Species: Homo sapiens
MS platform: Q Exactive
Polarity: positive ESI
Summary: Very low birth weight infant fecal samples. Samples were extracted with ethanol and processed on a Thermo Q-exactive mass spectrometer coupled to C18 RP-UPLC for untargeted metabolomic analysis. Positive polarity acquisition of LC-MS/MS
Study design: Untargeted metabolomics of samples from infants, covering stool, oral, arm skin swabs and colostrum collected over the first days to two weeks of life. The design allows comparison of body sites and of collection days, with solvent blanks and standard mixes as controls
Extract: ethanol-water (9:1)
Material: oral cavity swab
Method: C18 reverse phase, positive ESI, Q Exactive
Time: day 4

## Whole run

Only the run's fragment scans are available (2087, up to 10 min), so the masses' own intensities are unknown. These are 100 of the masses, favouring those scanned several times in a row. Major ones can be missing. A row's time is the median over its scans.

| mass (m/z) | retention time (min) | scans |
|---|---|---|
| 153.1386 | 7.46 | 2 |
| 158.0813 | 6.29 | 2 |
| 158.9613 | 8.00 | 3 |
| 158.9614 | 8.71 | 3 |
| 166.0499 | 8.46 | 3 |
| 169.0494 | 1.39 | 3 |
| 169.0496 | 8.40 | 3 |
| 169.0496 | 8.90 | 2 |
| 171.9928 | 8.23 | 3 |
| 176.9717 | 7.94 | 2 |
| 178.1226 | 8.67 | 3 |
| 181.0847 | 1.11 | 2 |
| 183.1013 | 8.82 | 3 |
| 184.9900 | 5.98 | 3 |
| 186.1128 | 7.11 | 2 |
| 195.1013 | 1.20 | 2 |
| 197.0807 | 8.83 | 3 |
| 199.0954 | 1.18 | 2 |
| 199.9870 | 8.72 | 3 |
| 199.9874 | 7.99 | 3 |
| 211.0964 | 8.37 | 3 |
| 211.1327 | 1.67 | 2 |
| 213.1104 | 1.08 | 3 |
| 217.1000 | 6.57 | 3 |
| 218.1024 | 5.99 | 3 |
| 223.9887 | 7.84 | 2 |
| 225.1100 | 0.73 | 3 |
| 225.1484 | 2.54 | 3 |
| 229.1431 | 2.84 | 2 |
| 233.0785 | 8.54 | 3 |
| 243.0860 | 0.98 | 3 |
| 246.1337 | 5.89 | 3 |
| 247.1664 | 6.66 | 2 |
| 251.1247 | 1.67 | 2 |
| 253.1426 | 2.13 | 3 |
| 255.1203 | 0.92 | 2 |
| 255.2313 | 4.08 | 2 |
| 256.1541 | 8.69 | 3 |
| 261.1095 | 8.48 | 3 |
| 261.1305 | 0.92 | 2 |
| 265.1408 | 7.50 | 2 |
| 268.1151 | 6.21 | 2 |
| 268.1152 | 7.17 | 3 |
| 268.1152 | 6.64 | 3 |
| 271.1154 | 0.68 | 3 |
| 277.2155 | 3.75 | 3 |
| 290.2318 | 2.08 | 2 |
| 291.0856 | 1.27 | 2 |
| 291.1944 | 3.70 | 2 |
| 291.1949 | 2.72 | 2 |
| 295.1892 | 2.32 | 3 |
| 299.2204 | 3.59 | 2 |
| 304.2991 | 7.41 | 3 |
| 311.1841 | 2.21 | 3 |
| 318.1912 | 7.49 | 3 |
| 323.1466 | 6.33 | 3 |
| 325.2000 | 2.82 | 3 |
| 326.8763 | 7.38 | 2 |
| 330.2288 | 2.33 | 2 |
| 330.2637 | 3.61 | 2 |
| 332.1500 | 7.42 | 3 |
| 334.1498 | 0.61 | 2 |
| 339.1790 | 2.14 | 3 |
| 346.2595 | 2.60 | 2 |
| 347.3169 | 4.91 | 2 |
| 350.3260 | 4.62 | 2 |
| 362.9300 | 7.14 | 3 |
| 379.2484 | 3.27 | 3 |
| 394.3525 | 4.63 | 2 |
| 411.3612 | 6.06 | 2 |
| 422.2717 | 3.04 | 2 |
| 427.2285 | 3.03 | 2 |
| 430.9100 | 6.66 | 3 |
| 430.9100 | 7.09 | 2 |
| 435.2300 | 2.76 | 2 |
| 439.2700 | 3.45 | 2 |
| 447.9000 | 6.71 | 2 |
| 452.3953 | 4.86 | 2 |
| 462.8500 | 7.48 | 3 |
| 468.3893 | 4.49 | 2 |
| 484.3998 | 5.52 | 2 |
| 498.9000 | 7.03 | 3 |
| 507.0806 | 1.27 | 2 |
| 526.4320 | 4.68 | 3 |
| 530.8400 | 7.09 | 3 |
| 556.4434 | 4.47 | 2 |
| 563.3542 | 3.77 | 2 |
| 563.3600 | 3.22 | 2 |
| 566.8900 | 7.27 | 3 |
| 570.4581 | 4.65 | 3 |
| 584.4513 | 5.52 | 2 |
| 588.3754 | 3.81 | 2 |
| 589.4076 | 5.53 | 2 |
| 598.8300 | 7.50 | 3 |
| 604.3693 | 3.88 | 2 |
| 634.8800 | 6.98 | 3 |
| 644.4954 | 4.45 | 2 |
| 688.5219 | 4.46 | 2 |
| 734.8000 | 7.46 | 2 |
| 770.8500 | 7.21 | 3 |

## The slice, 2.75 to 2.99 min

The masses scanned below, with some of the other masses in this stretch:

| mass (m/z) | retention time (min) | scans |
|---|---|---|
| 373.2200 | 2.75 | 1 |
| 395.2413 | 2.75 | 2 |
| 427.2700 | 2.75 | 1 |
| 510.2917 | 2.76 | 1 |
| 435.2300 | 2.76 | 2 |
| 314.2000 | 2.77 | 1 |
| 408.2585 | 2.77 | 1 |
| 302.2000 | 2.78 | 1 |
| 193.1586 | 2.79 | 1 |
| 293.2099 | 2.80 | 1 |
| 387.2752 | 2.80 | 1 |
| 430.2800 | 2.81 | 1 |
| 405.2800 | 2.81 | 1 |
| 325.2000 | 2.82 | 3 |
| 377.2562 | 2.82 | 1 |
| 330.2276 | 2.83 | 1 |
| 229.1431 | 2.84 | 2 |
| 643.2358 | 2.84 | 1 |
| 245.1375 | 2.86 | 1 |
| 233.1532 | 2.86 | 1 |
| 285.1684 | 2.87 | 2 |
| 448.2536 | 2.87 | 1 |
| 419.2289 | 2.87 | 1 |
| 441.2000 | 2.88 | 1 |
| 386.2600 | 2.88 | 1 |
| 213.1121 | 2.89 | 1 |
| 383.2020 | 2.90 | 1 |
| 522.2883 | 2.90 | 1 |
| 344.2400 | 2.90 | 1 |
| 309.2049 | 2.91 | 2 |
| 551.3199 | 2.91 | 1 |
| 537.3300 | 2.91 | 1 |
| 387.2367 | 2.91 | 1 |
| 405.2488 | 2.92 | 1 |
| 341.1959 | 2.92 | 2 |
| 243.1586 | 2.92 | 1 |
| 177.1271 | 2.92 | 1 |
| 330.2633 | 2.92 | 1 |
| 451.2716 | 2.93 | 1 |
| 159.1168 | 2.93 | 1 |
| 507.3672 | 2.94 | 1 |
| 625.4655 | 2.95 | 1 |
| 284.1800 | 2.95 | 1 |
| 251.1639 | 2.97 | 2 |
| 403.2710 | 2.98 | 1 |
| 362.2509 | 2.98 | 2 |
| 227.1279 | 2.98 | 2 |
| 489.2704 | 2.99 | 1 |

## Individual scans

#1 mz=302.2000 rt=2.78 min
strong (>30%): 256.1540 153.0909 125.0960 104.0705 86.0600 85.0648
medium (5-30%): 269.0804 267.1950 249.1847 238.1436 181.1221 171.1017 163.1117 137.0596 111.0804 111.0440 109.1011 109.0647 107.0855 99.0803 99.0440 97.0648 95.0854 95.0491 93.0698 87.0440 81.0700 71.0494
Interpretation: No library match. No formula scored well. Low-mass fragments fit 109.1011 C8H13+, 107.0855 C8H11+, 95.0854 C7H11+, 93.0698 C7H9+, 87.0440 C4H7O2+, 86.0600 C4H8NO+, 81.0700 C6H9+.

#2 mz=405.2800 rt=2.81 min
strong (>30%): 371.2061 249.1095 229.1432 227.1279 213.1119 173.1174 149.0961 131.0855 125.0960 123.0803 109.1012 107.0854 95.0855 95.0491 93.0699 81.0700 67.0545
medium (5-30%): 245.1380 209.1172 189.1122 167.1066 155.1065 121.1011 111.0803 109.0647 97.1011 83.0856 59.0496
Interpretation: Ion formula probably C16H41N2O9+. Another ion of the same compound would help confirm this. Confidence 0.57.
Annotated peaks: 59.0496: C3H7O+ | 67.0545: C5H7+ | 81.0700: C6H9+ | 83.0856: C6H11+ | 93.0699: C7H9+ | 95.0491: C6H7O+ | 95.0855: C7H11+ | 97.1011: C7H13+ | 107.0854: C8H11+ | 109.0647: C7H9O+ | 109.1012: C8H13+ | 111.0803: C7H11O+ | 131.0855: C10H11+ | 149.0961: C10H13O+ | 155.1065: C9H15O2+ | 167.1066: C10H15O2+ | 173.1174: C9H17O3+ | 189.1122: C9H17O4+ | 209.1172: C12H17O3+ | 213.1119: C11H17O4+

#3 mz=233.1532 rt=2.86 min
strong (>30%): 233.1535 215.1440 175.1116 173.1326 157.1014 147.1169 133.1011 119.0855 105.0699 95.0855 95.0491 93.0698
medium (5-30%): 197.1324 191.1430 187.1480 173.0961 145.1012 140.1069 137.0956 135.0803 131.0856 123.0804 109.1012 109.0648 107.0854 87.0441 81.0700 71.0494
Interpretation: The ion is C15H21O2+. Confidence 1.00.
Annotated peaks: 71.0494: C4H7O+ | 81.0700: C6H9+ | 87.0441: C4H7O2+ | 93.0698: C7H9+ | 95.0491: C6H7O+ | 95.0855: C7H11+ | 105.0699: C8H9+ | 107.0854: C8H11+ | 109.0648: C7H9O+ | 109.1012: C8H13+ | 119.0855: C9H11+ | 131.0856: C10H11+ | 137.0956: C9H13O+ | 145.1012: C11H13+ | 147.1169: C11H15+ | 157.1014: C12H13+ | 173.0961: C12H13O+ | 173.1326: C13H17+ | 175.1116: C12H15O+ | 187.1480: C14H19+ | 191.1430: C13H19O+ | 197.1324: C15H17+ | 215.1440: C15H19O+ | 233.1535: C15H21O2+ precursor

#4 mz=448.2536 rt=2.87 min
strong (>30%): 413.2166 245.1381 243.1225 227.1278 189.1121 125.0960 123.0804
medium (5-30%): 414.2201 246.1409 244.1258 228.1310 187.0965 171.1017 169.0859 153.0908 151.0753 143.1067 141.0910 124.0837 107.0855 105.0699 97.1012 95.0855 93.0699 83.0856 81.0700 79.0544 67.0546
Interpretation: Ion formula probably C21H38NO9+.
Annotated peaks: 67.0546: C5H7+ | 79.0544: C6H7+ | 81.0700: C6H9+ | 83.0856: C6H11+ | 93.0699: C7H9+ | 95.0855: C7H11+ | 97.1012: C7H13+ | 105.0699: C8H9+ | 107.0855: C8H11+ | 141.0910: C8H13O2+ | 143.1067: C8H15O2+ | 151.0753: C9H11O2+ | 153.0908: C9H13O2+ | 169.0859: C9H13O3+ | 171.1017: C9H15O3+ | 187.0965: C9H15O4+ | 189.1121: C9H17O4+ | 227.1278: C12H19O4+ | 243.1225: C12H19O5+ | 245.1381: C12H21O5+ | 413.2166: C21H33O8+

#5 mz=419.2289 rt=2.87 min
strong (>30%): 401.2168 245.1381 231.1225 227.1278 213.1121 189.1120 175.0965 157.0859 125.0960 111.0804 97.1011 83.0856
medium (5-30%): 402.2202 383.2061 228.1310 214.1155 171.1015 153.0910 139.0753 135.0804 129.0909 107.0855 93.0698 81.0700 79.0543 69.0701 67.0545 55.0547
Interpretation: Ion formula probably C20H35O9+.
Annotated peaks: 55.0547: C4H7+ | 67.0545: C5H7+ | 69.0701: C5H9+ | 79.0543: C6H7+ | 81.0700: C6H9+ | 83.0856: C6H11+ | 93.0698: C7H9+ | 97.1011: C7H13+ | 107.0855: C8H11+ | 111.0804: C7H11O+ | 129.0909: C7H13O2+ | 139.0753: C8H11O2+ | 153.0910: C9H13O2+ | 157.0859: C8H13O3+ | 171.1015: C9H15O3+ | 175.0965: C8H15O4+ | 189.1120: C9H17O4+ | 213.1121: C11H17O4+ | 227.1278: C12H19O4+ | 231.1225: C11H19O5+ | 245.1381: C12H21O5+ | 383.2061: C20H31O7+ | 401.2168: C20H33O8+

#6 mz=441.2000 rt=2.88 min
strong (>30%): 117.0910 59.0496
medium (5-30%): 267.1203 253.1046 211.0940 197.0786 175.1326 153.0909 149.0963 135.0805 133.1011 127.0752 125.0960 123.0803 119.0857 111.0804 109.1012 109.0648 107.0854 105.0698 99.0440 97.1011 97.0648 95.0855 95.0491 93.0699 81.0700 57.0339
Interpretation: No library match. No formula scored well. Low-mass fragments fit 119.0857 C9H11+, 109.1012 C8H13+, 107.0854 C8H11+, 105.0698 C8H9+, 97.1011 C7H13+, 95.0855 C7H11+, 93.0699 C7H9+, 81.0700 C6H9+, 59.0496 C3H7O+, 57.0339 C3H5O+.

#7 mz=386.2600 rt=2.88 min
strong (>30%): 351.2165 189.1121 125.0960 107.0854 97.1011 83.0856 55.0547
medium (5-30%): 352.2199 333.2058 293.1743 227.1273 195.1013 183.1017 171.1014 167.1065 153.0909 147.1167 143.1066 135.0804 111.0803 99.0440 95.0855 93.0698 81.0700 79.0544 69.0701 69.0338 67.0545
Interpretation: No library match. No formula scored well. Low-mass fragments fit 147.1167 C11H15+, 107.0854 C8H11+, 97.1011 C7H13+, 95.0855 C7H11+, 93.0698 C7H9+, 83.0856 C6H11+, 81.0700 C6H9+, 79.0544 C6H7+, 69.0701 C5H9+, 67.0545 C5H7+, 55.0547 C4H7+.

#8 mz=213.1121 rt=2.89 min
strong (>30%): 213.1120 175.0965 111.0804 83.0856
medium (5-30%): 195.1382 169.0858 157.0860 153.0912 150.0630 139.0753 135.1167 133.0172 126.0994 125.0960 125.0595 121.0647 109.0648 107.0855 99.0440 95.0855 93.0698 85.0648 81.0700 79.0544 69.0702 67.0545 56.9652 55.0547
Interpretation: Likely formula C11H16O4 ([M+H]+, ion C11H17O4+). Confidence 0.79.
Annotated peaks: 55.0547: C4H7+ | 67.0545: C5H7+ | 69.0702: C5H9+ | 79.0544: C6H7+ | 81.0700: C6H9+ | 83.0856: C6H11+ | 85.0648: C5H9O+ | 93.0698: C7H9+ | 95.0855: C7H11+ | 99.0440: C5H7O2+ | 107.0855: C8H11+ | 109.0648: C7H9O+ | 111.0804: C7H11O+ | 121.0647: C8H9O+ | 125.0595: C7H9O2+ | 135.1167: C10H15+ | 139.0753: C8H11O2+ | 153.0912: C9H13O2+ | 157.0860: C8H13O3+ | 169.0858: C9H13O3+ | 175.0965: C8H15O4+ | 213.1120: C11H17O4+ precursor
Ranked candidates for C11H16O4 [M+H]+: 8-oxo-8-prop-2-ynoxyoctanoic acid, C#CCOC(=O)CCCCCCC(=O)O 0.26 | other 0.74

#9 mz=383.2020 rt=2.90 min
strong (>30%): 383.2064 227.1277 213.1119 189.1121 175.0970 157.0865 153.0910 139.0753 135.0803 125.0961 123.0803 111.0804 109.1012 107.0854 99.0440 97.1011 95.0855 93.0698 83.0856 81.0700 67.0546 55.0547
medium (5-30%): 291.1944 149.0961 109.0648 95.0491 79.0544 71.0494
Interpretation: Ion formula probably C18H32NaO7+. Another ion of the same compound would help confirm this. Confidence 0.63.
Annotated peaks: 55.0547: C4H7+ | 67.0546: C5H7+ | 71.0494: C4H7O+ | 79.0544: C6H7+ | 81.0700: C6H9+ | 83.0856: C6H11+ | 93.0698: C7H9+ | 95.0491: C6H7O+ | 95.0855: C7H11+ | 97.1011: C7H13+ | 99.0440: C5H7O2+ | 107.0854: C8H11+ | 109.0648: C7H9O+ | 109.1012: C8H13+ | 111.0804: C7H11O+ | 139.0753: C8H11O2+ | 149.0961: C10H13O+ | 153.0910: C9H13O2+ | 157.0865: C8H13O3+ | 175.0970: C8H15O4+ | 189.1121: C9H17O4+ | 213.1119: C11H17O4+ | 227.1277: C12H19O4+ | 383.2064: C18H32NaO7+ precursor

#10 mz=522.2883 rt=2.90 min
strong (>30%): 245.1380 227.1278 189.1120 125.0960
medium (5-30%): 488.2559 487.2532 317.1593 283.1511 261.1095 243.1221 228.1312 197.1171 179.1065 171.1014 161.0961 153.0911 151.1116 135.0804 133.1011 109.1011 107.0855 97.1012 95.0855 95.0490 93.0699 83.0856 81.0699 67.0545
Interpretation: Ion formula probably C24H44NO11+.
Annotated peaks: 67.0545: C5H7+ | 81.0699: C6H9+ | 83.0856: C6H11+ | 93.0699: C7H9+ | 95.0490: C6H7O+ | 95.0855: C7H11+ | 97.1012: C7H13+ | 107.0855: C8H11+ | 109.1011: C8H13+ | 151.1116: C10H15O+ | 153.0911: C9H13O2+ | 161.0961: C11H13O+ | 171.1014: C9H15O3+ | 179.1065: C11H15O2+ | 189.1120: C9H17O4+ | 197.1171: C11H17O3+ | 227.1278: C12H19O4+ | 243.1221: C12H19O5+ | 245.1380: C12H21O5+ | 317.1593: C15H25O7+ | 487.2532: C24H39O10+

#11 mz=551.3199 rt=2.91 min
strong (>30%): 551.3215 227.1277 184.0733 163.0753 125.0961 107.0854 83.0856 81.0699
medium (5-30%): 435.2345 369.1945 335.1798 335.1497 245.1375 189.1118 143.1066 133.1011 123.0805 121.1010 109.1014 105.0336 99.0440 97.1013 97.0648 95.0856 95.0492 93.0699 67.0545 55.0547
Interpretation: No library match. No formula scored well. Low-mass fragments fit 109.1014 C8H13+, 107.0854 C8H11+, 97.1013 C7H13+, 95.0856 C7H11+, 93.0699 C7H9+, 83.0856 C6H11+, 81.0699 C6H9+, 67.0545 C5H7+, 55.0547 C4H7+.

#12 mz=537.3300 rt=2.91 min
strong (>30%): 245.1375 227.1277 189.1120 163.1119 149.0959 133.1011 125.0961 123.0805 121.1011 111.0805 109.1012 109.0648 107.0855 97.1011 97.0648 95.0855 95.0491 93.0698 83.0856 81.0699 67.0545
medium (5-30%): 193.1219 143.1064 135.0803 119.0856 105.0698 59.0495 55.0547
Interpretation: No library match. Ranked ion formulas (unconfirmed): C30H50O6P+ 0.13. Low-mass fragments fit 119.0856 C9H11+, 109.1012 C8H13+, 107.0855 C8H11+, 105.0698 C8H9+, 97.1011 C7H13+, 95.0855 C7H11+, 93.0698 C7H9+, 83.0856 C6H11+, 81.0699 C6H9+, 67.0545 C5H7+, 59.0495 C3H7O+, 55.0547 C4H7+.

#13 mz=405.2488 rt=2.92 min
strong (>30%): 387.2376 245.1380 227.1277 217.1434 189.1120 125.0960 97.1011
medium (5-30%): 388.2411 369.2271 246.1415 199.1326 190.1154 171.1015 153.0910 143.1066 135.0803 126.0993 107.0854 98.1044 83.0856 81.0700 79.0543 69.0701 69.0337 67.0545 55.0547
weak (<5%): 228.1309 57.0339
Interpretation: Ion formula probably C20H37O8+.
Annotated peaks: 55.0547: C4H7+ | 57.0339: C3H5O+ | 67.0545: C5H7+ | 69.0337: C4H5O+ | 69.0701: C5H9+ | 79.0543: C6H7+ | 81.0700: C6H9+ | 83.0856: C6H11+ | 97.1011: C7H13+ | 107.0854: C8H11+ | 143.1066: C8H15O2+ | 153.0910: C9H13O2+ | 171.1015: C9H15O3+ | 189.1120: C9H17O4+ | 199.1326: C11H19O3+ | 217.1434: C11H21O4+ | 227.1277: C12H19O4+ | 245.1380: C12H21O5+ | 369.2271: C20H33O6+ | 387.2376: C20H35O7+

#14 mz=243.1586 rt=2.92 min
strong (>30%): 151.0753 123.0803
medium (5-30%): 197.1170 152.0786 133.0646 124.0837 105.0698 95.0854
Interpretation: Likely formula C13H22O4 ([M+H]+, ion C13H23O4+). Much of the strong signal is not assigned to this ion.

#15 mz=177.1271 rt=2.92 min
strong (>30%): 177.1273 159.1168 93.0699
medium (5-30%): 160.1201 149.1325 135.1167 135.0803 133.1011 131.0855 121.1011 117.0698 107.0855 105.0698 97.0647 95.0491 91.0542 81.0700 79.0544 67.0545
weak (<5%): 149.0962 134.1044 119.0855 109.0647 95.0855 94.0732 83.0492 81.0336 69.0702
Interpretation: The ion is C12H17O+. Confidence 1.00.
Annotated peaks: 67.0545: C5H7+ | 69.0702: C5H9+ | 79.0544: C6H7+ | 81.0336: C5H5O+ | 81.0700: C6H9+ | 83.0492: C5H7O+ | 91.0542: C7H7+ | 93.0699: C7H9+ | 95.0491: C6H7O+ | 95.0855: C7H11+ | 97.0647: C6H9O+ | 105.0698: C8H9+ | 107.0855: C8H11+ | 109.0647: C7H9O+ | 117.0698: C9H9+ | 119.0855: C9H11+ | 131.0855: C10H11+ | 135.1167: C10H15+ | 149.0962: C10H13O+ | 149.1325: C11H17+ | 159.1168: C12H15+ | 177.1273: C12H17O+ precursor

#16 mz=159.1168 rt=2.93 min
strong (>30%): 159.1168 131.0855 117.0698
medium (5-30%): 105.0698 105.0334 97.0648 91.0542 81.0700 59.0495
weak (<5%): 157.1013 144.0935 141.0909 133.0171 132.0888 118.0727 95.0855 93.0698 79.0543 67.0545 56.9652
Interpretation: The ion is C12H15+. Confidence 1.00.
Annotated peaks: 67.0545: C5H7+ | 79.0543: C6H7+ | 81.0700: C6H9+ | 91.0542: C7H7+ | 93.0698: C7H9+ | 95.0855: C7H11+ | 105.0698: C8H9+ | 117.0698: C9H9+ | 131.0855: C10H11+ | 159.1168: C12H15+ precursor

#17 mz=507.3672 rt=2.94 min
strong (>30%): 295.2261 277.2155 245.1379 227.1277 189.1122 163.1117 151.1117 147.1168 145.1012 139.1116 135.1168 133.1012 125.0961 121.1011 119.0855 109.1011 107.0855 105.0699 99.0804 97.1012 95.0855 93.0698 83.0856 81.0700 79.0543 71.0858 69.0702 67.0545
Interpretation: The ion is C30H51O6+. Confidence 0.98.
Annotated peaks: 67.0545: C5H7+ | 69.0702: C5H9+ | 71.0858: C5H11+ | 79.0543: C6H7+ | 81.0700: C6H9+ | 83.0856: C6H11+ | 93.0698: C7H9+ | 95.0855: C7H11+ | 97.1012: C7H13+ | 99.0804: C6H11O+ | 105.0699: C8H9+ | 107.0855: C8H11+ | 109.1011: C8H13+ | 119.0855: C9H11+ | 135.1168: C10H15+ | 139.1116: C9H15O+ | 145.1012: C11H13+ | 147.1168: C11H15+ | 151.1117: C10H15O+ | 163.1117: C11H15O+ | 189.1122: C9H17O4+ | 227.1277: C12H19O4+ | 245.1379: C12H21O5+ | 277.2155: C18H29O2+ | 295.2261: C18H31O3+

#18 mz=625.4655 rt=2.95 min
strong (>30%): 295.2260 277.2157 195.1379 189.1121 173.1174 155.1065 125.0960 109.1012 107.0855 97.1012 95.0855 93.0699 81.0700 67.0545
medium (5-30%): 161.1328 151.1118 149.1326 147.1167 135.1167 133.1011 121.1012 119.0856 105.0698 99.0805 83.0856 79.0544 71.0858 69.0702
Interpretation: The ion is C36H65O8+. This scan alone may not settle the call. Confidence 0.94.
Annotated peaks: 67.0545: C5H7+ | 69.0702: C5H9+ | 71.0858: C5H11+ | 79.0544: C6H7+ | 81.0700: C6H9+ | 83.0856: C6H11+ | 93.0699: C7H9+ | 95.0855: C7H11+ | 97.1012: C7H13+ | 99.0805: C6H11O+ | 105.0698: C8H9+ | 107.0855: C8H11+ | 109.1012: C8H13+ | 119.0856: C9H11+ | 135.1167: C10H15+ | 147.1167: C11H15+ | 149.1326: C11H17+ | 151.1118: C10H15O+ | 155.1065: C9H15O2+ | 161.1328: C12H17+ | 173.1174: C9H17O3+ | 189.1121: C9H17O4+ | 195.1379: C12H19O2+ | 277.2157: C18H29O2+ | 295.2260: C18H31O3+

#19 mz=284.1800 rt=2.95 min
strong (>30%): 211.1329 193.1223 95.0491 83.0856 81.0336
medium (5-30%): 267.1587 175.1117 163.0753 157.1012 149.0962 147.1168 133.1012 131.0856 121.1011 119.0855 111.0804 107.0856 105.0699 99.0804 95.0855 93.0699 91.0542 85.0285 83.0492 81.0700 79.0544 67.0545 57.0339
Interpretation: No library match. No formula scored well. Low-mass fragments fit 147.1168 C11H15+, 119.0855 C9H11+, 107.0856 C8H11+, 105.0699 C8H9+, 95.0855 C7H11+, 93.0699 C7H9+, 91.0542 C7H7+, 83.0856 C6H11+, 81.0700 C6H9+, 79.0544 C6H7+, 67.0545 C5H7+, 57.0339 C3H5O+.

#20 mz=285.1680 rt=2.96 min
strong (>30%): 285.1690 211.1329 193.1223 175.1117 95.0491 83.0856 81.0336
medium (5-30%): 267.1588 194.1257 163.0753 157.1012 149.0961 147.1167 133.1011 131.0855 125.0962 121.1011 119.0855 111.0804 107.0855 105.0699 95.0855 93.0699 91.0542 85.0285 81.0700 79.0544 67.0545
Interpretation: Likely formula C15H24O5 ([M+H]+, ion C15H25O5+). Confidence 0.72. Likely class: Fatty Acyls.
Annotated peaks: 67.0545: C5H7+ | 79.0544: C6H7+ | 81.0336: C5H5O+ | 81.0700: C6H9+ | 83.0856: C6H11+ | 85.0285: C4H5O2+ | 91.0542: C7H7+ | 93.0699: C7H9+ | 95.0491: C6H7O+ | 95.0855: C7H11+ | 105.0699: C8H9+ | 107.0855: C8H11+ | 111.0804: C7H11O+ | 119.0855: C9H11+ | 131.0855: C10H11+ | 147.1167: C11H15+ | 149.0961: C10H13O+ | 157.1012: C12H13+ | 175.1117: C12H15O+ | 193.1223: C12H17O2+ | 211.1329: C12H19O3+ | 267.1588: C15H23O4+ | 285.1690: C15H25O5+ precursor
Ranked candidates for C15H24O5 [M+H]+: O=C(CCCCCCCc1ccco1)OCC(O)CO (in silico) 0.11 | CCC=CCC1C(=O)CCC1CC(=O)OCC(O)CO 0.10 | other 0.79

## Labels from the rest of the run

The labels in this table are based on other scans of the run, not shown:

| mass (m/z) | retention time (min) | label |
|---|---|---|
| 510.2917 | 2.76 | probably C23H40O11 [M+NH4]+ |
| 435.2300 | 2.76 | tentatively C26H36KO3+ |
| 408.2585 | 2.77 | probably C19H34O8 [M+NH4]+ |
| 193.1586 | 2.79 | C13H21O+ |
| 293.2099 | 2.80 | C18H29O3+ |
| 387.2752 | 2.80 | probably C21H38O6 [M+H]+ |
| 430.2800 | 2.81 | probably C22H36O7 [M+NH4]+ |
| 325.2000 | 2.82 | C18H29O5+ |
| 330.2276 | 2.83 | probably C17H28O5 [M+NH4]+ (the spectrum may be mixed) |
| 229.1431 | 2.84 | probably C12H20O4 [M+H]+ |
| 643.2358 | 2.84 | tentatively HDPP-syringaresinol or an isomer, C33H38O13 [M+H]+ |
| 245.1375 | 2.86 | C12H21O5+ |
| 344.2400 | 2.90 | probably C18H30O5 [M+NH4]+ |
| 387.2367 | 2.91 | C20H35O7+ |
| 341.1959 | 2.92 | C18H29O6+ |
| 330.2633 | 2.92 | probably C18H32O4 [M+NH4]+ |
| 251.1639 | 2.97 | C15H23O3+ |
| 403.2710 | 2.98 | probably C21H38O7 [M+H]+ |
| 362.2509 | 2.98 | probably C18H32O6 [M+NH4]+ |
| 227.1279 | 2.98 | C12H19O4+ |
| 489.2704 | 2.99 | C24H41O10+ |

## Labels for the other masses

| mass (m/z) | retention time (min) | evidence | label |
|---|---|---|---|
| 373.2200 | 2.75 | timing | probably [M+H-H2O]+ of the molecule that gives 408.2585 (C19H34O8) |
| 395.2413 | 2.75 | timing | probably [M+H-H2O]+ of the molecule that gives 430.2800 (C22H36O7) |
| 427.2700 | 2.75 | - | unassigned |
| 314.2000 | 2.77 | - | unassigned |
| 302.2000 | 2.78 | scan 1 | unassigned |
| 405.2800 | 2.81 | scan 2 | tentatively C16H41N2O9+ |
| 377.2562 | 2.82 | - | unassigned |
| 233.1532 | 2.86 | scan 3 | C15H21O2+ |
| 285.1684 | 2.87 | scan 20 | probably C15H24O5 [M+H]+ |
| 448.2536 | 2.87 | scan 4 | tentatively C21H38NO9+ |
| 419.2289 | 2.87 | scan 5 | tentatively C20H35O9+ |
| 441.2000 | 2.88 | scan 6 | unassigned |
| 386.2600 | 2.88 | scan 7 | unassigned |
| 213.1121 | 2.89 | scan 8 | probably C11H16O4 [M+H]+ |
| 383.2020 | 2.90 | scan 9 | tentatively C18H32NaO7+ |
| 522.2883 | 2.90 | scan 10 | tentatively C24H44NO11+ |
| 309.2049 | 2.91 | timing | probably [M+H-2H2O]+ of the molecule that gives 362.2509 (C18H32O6) |
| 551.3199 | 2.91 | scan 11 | unassigned |
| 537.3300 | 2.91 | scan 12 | unassigned |
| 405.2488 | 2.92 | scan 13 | tentatively C20H37O8+ |
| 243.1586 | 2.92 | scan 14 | probably C13H22O4 [M+H]+ (the spectrum may be mixed) |
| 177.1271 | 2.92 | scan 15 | C12H17O+ |
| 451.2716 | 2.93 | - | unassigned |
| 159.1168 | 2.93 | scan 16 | C12H15+ |
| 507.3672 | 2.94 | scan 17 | C30H51O6+ |
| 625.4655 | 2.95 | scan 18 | probably C36H65O8+ |
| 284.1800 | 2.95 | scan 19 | unassigned |

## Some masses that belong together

- At 2.77 min, 2 masses probably come from one molecule, C19H34O8: 408.2585 [M+NH4]+ and 373.2200 [M+H-H2O]+.
- At 2.81 min, 2 masses probably come from one molecule, C22H36O7: 430.2800 [M+NH4]+ and 395.2413 [M+H-H2O]+.
- At 2.98 min, 2 masses probably come from one molecule, C18H32O6: 362.2509 [M+NH4]+ and 309.2049 [M+H-2H2O]+.